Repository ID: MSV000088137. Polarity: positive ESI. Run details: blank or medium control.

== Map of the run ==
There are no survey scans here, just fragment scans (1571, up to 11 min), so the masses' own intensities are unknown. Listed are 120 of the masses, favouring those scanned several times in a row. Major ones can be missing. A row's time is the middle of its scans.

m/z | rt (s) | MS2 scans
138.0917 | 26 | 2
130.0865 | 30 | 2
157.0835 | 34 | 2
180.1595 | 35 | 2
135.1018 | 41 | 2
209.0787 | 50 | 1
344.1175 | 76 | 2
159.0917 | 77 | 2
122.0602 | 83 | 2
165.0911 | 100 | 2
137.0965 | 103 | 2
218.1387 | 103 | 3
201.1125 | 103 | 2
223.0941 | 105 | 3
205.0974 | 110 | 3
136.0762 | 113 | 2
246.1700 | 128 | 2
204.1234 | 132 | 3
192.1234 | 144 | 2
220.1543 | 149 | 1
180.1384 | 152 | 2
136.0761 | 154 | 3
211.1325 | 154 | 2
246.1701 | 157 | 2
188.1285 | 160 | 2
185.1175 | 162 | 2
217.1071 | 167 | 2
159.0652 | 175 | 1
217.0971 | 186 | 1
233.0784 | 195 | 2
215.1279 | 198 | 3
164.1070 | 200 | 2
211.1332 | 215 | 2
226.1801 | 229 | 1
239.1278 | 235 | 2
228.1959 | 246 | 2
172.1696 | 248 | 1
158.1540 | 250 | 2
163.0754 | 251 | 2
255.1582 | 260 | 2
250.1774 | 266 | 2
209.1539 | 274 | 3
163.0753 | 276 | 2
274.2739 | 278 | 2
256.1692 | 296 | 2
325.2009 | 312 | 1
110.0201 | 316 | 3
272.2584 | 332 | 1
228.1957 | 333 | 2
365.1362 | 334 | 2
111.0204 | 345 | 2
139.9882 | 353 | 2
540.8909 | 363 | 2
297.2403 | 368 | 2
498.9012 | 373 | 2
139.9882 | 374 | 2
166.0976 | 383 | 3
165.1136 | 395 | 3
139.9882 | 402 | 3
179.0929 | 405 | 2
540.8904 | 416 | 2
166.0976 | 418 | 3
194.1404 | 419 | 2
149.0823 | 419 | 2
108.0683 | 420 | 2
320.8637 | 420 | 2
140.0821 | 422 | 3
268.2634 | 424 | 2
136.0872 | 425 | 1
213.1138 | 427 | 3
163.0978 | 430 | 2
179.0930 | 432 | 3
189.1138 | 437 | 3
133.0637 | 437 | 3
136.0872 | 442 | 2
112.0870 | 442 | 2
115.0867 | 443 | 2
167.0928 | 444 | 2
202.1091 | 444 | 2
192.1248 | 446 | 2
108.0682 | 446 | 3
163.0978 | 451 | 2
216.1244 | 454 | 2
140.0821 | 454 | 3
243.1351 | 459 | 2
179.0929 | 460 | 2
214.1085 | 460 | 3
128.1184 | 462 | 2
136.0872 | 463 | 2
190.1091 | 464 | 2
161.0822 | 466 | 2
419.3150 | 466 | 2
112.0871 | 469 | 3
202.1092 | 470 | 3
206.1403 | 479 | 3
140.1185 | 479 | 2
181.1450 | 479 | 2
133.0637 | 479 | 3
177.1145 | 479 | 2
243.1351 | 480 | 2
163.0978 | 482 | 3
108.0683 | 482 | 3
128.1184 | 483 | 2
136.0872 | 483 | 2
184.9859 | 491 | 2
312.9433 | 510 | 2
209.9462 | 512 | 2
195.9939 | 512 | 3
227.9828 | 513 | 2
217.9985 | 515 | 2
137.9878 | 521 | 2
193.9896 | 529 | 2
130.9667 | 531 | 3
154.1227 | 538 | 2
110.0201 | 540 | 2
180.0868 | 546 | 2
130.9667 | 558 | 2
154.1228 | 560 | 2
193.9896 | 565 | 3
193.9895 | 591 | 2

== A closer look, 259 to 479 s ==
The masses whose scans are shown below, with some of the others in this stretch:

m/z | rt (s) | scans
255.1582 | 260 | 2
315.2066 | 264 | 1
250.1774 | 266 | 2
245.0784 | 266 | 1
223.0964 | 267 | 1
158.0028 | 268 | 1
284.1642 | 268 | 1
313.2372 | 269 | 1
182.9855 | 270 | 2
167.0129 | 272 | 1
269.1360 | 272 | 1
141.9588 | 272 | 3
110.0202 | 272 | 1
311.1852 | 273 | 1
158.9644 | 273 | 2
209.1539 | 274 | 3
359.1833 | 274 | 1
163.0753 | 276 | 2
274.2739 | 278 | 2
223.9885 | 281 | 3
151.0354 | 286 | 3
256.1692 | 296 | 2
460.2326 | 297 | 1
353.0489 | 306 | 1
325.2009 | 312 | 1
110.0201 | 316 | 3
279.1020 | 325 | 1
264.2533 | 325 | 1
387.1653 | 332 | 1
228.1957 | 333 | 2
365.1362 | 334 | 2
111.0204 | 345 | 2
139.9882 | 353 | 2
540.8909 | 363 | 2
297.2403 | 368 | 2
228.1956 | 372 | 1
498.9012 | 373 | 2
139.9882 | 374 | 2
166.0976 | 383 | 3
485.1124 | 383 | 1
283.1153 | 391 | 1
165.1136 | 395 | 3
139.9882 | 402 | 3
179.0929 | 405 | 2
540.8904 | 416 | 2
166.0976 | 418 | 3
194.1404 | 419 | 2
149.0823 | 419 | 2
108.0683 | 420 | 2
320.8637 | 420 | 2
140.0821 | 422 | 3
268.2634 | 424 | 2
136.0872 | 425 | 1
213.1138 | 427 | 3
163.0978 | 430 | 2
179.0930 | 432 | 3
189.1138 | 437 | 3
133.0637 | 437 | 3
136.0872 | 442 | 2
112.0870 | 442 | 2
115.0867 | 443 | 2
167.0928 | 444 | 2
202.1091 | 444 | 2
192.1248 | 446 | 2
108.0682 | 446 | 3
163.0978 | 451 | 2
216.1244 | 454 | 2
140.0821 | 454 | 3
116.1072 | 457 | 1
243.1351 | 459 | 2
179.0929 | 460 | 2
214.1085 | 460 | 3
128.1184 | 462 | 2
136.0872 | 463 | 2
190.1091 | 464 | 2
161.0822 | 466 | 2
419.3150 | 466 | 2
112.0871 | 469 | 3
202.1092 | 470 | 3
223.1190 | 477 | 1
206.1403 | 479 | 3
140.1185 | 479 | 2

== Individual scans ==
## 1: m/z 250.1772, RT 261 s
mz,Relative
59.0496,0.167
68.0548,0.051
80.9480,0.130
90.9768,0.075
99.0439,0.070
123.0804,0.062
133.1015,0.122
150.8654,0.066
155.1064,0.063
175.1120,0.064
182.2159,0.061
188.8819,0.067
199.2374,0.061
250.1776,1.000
Ion formula C13H25NNaO2+; adduct and structure open. Another ion of the same compound would help confirm this.

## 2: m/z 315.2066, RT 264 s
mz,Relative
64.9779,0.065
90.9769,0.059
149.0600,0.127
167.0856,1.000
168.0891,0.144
Tentative composition C19H27N2O2+. Confidence 0.51.
Assigned peaks: 149.0600: C9H9O2+ (C10H18N2 lost); 167.0856: C13H11+ (C6H16N2O2 lost)
Possible structures for C19H23NO2 [M+NH4]+ (probability): 4-(2-benzhydryloxyethyl)morpholine, c1ccc(C(OCCN2CCOCC2)c2ccccc2)cc1, p=0.12; something else, p=0.88

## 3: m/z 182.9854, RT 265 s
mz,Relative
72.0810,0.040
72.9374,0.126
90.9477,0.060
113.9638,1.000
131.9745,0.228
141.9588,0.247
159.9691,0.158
Reads as inorganic or metal-containing ion. Confidence 0.80.

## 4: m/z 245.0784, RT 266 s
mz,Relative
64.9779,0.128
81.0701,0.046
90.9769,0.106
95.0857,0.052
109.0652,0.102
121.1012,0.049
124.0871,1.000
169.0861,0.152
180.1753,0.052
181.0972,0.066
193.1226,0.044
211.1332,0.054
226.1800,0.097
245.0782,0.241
Ion formula C12H14NaO4+; adduct and structure open. Another ion of the same compound would help confirm this.

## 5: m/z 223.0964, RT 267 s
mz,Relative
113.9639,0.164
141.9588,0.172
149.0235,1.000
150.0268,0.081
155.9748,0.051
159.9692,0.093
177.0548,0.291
[M+H]+ of C12H14O4: Diethyl phthalate, CCOC(=O)c1ccccc1C(=O)OCC. Confidence 0.95.
Assigned peaks: 149.0235: C8H5O3+ (C4H10O lost); 177.0548: C10H9O3+ (C2H6O lost)
Possible structures for C12H14O4 [M+H]+ (probability): Diethyl phthalate, CCOC(=O)c1ccccc1C(=O)OCC, p=0.95; something else, p=0.05

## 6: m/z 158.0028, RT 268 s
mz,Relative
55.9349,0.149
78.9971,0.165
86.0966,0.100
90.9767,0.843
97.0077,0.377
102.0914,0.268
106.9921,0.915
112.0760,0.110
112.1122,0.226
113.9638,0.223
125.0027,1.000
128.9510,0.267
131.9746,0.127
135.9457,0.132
No annotation.

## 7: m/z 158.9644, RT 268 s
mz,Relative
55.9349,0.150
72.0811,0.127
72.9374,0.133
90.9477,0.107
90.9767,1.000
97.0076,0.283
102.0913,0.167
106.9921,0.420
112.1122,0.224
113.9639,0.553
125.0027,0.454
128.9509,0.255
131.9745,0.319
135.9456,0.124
No annotation.

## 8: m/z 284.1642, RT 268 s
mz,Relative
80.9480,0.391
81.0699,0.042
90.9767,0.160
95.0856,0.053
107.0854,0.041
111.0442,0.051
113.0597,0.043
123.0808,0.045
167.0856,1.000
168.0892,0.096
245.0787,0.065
Ion formula C18H22NO2+; adduct and structure open. Confidence 0.95.
Assigned peaks: 81.0699: C6H9+; 95.0856: C7H11+ (C11H11NO2 lost); 107.0854: C8H11+ (C10H11NO2 lost); 111.0442: C6H7O2+ (C12H15N lost); 113.0597: C6H9O2+ (C12H13N lost); 123.0808: C8H11O+ (C10H11NO lost); 167.0856: C13H11+ (C5H11NO2 lost)
Possible structures for C18H18O2 [M+NH4]+ (probability): benzhydryl 3-methylbut-2-enoate, CC(C)=CC(=O)OC(c1ccccc1)c1ccccc1, p=0.15; CC=C(C)C(=O)OC(c1ccccc1)c1ccccc1 (in silico), p=0.04; something else, p=0.81

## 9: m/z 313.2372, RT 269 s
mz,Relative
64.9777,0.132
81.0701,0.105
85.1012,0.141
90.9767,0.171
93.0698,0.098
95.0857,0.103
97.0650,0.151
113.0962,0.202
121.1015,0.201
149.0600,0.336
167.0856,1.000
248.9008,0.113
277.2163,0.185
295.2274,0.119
Tentative composition C18H33O4+. Confidence 0.69.
Assigned peaks: 81.0701: C6H9+; 85.1012: C6H13+; 93.0698: C7H9+; 95.0857: C7H11+; 97.0650: C6H9O+; 113.0962: C7H13O+; 121.1015: C9H13+ (C9H20O4 lost); 149.0600: C9H9O2+; 277.2163: C18H29O2+ (2 H2O lost); 295.2274: C18H31O3+ (H2O lost)

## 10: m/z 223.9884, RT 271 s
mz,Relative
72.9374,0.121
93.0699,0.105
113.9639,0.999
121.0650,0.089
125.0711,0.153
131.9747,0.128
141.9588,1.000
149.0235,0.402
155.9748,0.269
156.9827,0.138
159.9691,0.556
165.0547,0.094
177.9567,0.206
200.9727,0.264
Reads as inorganic or metal-containing ion. Confidence 0.80.

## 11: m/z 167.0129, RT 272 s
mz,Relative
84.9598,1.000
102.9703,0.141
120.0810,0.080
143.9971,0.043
Reads as calcium adduct ion (CaC5H7N2O2+). Confidence 0.86.

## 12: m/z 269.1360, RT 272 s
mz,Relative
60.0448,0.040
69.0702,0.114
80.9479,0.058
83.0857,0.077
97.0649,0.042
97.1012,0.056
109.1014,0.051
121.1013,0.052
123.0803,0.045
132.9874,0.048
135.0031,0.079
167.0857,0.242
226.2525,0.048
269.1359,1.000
Ion formula C12H22NaO5+; adduct and structure open. Another ion of the same compound would help confirm this. Confidence 0.97.
Assigned peaks: 69.0702: C5H9+; 83.0857: C6H11+ (C6H11NaO5 lost); 97.0649: C6H9O+ (C6H13NaO4 lost); 97.1012: C7H13+ (C5H9NaO5 lost); 109.1014: C8H13+ (C4H9NaO5 lost); 121.1013: C9H13+; 123.0803: C8H11O+; 269.1359: C12H22NaO5+ precursor

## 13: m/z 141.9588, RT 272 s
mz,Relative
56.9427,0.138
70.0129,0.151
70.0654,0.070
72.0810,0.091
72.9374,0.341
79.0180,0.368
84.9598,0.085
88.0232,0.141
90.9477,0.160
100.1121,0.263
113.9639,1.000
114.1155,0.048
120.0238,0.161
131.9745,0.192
Reads as iron adduct ion (FeC3H4NO2+). Confidence 0.97.

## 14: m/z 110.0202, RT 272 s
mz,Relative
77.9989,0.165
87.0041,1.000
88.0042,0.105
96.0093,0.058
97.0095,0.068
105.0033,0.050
Reads as inorganic or metal-containing ion. Confidence 0.91.

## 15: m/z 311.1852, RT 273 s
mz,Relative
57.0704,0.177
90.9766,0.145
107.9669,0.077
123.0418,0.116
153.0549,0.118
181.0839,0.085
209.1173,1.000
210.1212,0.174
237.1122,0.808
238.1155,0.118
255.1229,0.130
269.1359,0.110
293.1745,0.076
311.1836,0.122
C17H27O5+; most likely C17H26O5 as [M+H]+. No structure assigned. Confidence 0.77.
Assigned peaks: 57.0704: C4H9+; 153.0549: C8H9O3+ (C9H18O2 lost); 209.1173: C12H17O3+ (C5H10O2 lost); 237.1122: C13H17O4+ (C4H10O lost); 255.1229: C13H19O5+ (C4H8 lost); 293.1745: C17H25O4+ (H2O lost); 311.1836: C17H27O5+ precursor

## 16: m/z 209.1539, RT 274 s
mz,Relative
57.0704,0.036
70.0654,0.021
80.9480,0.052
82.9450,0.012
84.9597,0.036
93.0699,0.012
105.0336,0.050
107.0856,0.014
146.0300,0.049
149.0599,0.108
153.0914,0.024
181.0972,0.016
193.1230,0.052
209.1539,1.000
Mass differences fit C4H8 to 153.0914. By mass alone: 107.0856 C8H11+, 93.0699 C7H9+, 57.0704 C4H9+.

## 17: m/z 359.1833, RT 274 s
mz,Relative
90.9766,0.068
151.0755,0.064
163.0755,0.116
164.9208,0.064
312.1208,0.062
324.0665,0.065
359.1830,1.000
Tentative composition C19H28NaO5+. Another ion of the same compound would help confirm this.

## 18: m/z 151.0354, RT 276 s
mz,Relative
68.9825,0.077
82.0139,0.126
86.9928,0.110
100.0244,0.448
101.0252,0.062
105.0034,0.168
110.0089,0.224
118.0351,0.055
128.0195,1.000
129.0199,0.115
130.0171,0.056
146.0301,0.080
Reads as magnesium adduct ion (MgC5H7N2O2+). Confidence 0.79.

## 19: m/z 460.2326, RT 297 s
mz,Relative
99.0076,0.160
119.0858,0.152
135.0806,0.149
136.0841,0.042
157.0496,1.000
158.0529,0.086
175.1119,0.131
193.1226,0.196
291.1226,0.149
Tentative composition C25H34NO7+. Confidence 0.60.
Assigned peaks: 99.0076: C4H3O3+; 119.0858: C9H11+; 135.0806: C9H11O+; 157.0496: C7H9O4+; 175.1119: C12H15O+; 193.1226: C12H17O2+; 291.1226: C16H19O5+ (C9H15NO2 lost)

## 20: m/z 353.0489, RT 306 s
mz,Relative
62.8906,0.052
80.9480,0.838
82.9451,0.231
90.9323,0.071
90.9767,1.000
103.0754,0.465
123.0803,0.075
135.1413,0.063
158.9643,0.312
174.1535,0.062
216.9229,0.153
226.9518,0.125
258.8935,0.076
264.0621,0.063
Reads as inorganic or metal-containing ion. Confidence 0.80.

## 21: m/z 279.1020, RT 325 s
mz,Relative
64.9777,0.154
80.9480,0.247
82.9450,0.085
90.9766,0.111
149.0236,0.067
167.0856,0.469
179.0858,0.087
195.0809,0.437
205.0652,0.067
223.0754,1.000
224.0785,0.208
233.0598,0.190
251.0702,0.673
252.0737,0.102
Tentative composition C18H15O3+. Confidence 0.64.
Assigned peaks: 149.0236: C8H5O3+ (C10H10 lost); 167.0856: C13H11+ (C5H4O3 lost); 179.0858: C14H11+ (C4H4O3 lost); 195.0809: C14H11O+ (C4H4O2 lost); 205.0652: C15H9O+ (C3H6O2 lost); 223.0754: C15H11O2+ (C3H4O lost); 233.0598: C16H9O2+ (C2H6O lost); 251.0702: C16H11O3+ (C2H4 lost)

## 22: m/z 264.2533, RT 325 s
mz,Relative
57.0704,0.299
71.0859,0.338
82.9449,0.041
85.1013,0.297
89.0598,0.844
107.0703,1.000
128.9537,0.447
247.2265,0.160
C14H34NO3+; most likely C14H30O3 as [M+NH4]+. No structure assigned. Confidence 0.98.
Assigned peaks: 57.0704: C4H9+; 71.0859: C5H11+; 85.1013: C6H13+; 107.0703: C4H11O3+ (C10H23N lost); 247.2265: C14H31O3+ (NH3 lost)
Possible structures for C14H30O3 [M+NH4]+ (probability): 2-(2-decoxyethoxy)ethanol, CCCCCCCCCCOCCOCCO, p=0.40; 2-[2-(8-methylnonoxy)ethoxy]ethanol, CC(C)CCCCCCCOCCOCCO, p=0.09; 2-[2-(7-methylnonoxy)ethoxy]ethanol, CCC(C)CCCCCCOCCOCCO, p=0.04; 2-[2-(3-methylnonoxy)ethoxy]ethanol, CCCCCCC(C)CCOCCOCCO, p=0.03; something else, p=0.44

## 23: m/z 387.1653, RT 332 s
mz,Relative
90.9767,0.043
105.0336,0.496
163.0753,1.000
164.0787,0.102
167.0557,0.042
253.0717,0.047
Formula candidates: C19H23N4O5+ 0.08.

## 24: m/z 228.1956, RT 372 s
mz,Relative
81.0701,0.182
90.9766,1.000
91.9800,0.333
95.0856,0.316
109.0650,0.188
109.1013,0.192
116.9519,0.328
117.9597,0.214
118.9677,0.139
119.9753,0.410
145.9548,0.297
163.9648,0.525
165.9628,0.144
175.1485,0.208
Tentative composition C13H26NO2+. Much of the strong signal is not assigned to this ion.

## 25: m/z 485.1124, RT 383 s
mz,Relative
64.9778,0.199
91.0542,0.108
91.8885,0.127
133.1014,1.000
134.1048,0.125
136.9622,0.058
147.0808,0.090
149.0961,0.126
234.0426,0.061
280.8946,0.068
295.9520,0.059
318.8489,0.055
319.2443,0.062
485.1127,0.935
Ion formula C23H21F3N2NaO3S+; adduct and structure open. Another ion of the same compound would help confirm this. Confidence 0.97.
Assigned peaks: 91.0542: C7H7+; 149.0961: C10H13O+; 485.1127: C23H21F3N2NaO3S+ precursor

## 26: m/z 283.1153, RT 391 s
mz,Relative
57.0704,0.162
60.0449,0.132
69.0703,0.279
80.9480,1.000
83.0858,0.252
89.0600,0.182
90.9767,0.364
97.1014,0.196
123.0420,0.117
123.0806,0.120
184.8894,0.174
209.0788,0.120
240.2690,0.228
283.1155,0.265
Tentative composition C12H20NaO6+. This spectrum alone may not be enough to confirm it.

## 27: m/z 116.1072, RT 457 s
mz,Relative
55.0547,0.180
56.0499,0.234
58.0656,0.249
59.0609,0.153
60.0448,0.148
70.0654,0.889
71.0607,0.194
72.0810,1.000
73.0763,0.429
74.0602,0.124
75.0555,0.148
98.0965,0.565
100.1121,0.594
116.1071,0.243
Ion formula C6H14NO+; adduct and structure open. Confidence 1.00.
Assigned peaks: 55.0547: C4H7+ (C2H7NO lost); 56.0499: C3H6N+ (C3H8O lost); 58.0656: C3H8N+ (C3H6O lost); 60.0448: C2H6NO+ (C4H8 lost); 70.0654: C4H8N+ (C2H6O lost); 72.0810: C4H10N+ (C2H4O lost); 74.0602: C3H8NO+ (C3H6 lost); 98.0965: C6H12N+ (H2O lost); 116.1071: C6H14NO+ precursor

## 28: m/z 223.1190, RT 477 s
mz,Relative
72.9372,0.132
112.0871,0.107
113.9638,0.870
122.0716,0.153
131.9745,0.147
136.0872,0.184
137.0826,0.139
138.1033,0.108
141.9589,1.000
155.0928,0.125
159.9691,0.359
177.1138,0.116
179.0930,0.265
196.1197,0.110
Mass differences fit CH2O2 to 177.1138. By mass alone: 155.0928 C6H11N4O+.

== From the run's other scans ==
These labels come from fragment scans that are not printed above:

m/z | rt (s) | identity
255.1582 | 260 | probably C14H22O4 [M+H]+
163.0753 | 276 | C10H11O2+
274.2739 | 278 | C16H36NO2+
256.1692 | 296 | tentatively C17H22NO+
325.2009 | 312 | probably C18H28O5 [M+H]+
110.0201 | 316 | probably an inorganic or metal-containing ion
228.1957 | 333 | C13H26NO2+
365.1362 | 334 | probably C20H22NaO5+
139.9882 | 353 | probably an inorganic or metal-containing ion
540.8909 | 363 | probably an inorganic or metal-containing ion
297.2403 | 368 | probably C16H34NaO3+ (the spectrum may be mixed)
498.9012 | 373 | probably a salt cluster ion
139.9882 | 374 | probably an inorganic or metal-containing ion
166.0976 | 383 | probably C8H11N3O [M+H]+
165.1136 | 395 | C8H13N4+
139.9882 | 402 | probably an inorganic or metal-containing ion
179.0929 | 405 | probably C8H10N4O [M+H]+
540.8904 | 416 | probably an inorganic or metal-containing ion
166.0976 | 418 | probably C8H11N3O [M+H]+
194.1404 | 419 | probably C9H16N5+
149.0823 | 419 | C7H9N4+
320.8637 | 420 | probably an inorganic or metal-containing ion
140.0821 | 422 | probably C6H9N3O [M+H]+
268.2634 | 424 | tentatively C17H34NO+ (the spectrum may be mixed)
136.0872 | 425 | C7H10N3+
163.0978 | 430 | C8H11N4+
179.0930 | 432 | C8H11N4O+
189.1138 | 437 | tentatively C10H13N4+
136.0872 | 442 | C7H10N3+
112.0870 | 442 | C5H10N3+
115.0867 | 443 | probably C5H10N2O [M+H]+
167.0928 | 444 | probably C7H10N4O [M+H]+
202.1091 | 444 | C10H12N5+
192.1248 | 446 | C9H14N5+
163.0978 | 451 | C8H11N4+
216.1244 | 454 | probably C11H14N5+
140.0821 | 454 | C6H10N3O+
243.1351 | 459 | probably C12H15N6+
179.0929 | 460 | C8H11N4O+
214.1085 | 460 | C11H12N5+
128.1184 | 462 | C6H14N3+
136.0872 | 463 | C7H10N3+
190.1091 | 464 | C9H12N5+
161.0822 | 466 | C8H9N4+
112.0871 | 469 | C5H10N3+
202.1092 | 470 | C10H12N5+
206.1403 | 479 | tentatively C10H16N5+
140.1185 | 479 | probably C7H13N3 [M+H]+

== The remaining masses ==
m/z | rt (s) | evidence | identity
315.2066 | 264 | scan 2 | tentatively C19H27N2O2+
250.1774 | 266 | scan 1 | probably C13H25NNaO2+
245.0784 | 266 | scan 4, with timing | probably [M+Na]+ of the molecule that gives 223.0964 (Diethyl phthalate), usually a lab contaminant
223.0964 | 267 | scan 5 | Diethyl phthalate, C12H14O4 [M+H]+, usually a lab contaminant
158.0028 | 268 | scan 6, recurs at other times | unlabelled (perhaps background, or a peak's tail)
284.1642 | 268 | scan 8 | C18H22NO2+
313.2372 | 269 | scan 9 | tentatively C18H33O4+
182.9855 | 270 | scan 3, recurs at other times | probably an inorganic or metal-containing ion (perhaps background, or a peak's tail)
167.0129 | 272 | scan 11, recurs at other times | probably a calcium adduct ion (perhaps background, or a peak's tail)
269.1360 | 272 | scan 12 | probably C12H22NaO5+
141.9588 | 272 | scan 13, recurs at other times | probably an iron adduct ion (perhaps background, or a peak's tail)
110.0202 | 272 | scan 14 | probably an inorganic or metal-containing ion
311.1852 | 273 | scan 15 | probably C17H26O5 [M+H]+
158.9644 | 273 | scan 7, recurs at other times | unlabelled (perhaps background, or a peak's tail)
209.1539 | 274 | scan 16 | unlabelled
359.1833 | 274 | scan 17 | tentatively C19H28NaO5+
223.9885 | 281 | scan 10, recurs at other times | probably an inorganic or metal-containing ion (perhaps background, or a peak's tail)
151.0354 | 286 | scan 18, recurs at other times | probably a magnesium adduct ion (perhaps background, or a peak's tail)
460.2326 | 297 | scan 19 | tentatively C25H34NO7+
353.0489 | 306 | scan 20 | probably an inorganic or metal-containing ion
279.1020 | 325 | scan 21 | tentatively C18H15O3+
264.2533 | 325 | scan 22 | probably C14H30O3 [M+NH4]+
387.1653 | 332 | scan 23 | unlabelled
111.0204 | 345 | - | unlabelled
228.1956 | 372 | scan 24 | tentatively C13H26NO2+ (the spectrum may be mixed)
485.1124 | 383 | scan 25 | probably C23H21F3N2NaO3S+
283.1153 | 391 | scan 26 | tentatively C12H20NaO6+
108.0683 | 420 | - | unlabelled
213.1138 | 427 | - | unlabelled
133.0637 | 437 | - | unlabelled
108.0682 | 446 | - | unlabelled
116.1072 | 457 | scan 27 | C6H14NO+
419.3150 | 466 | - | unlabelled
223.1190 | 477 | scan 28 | unlabelled

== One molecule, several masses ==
- At 267 s, 2 masses probably come from one molecule, Diethyl phthalate (C12H14O4), usually a lab contaminant: 223.0964 [M+H]+ and 245.0784 [M+Na]+.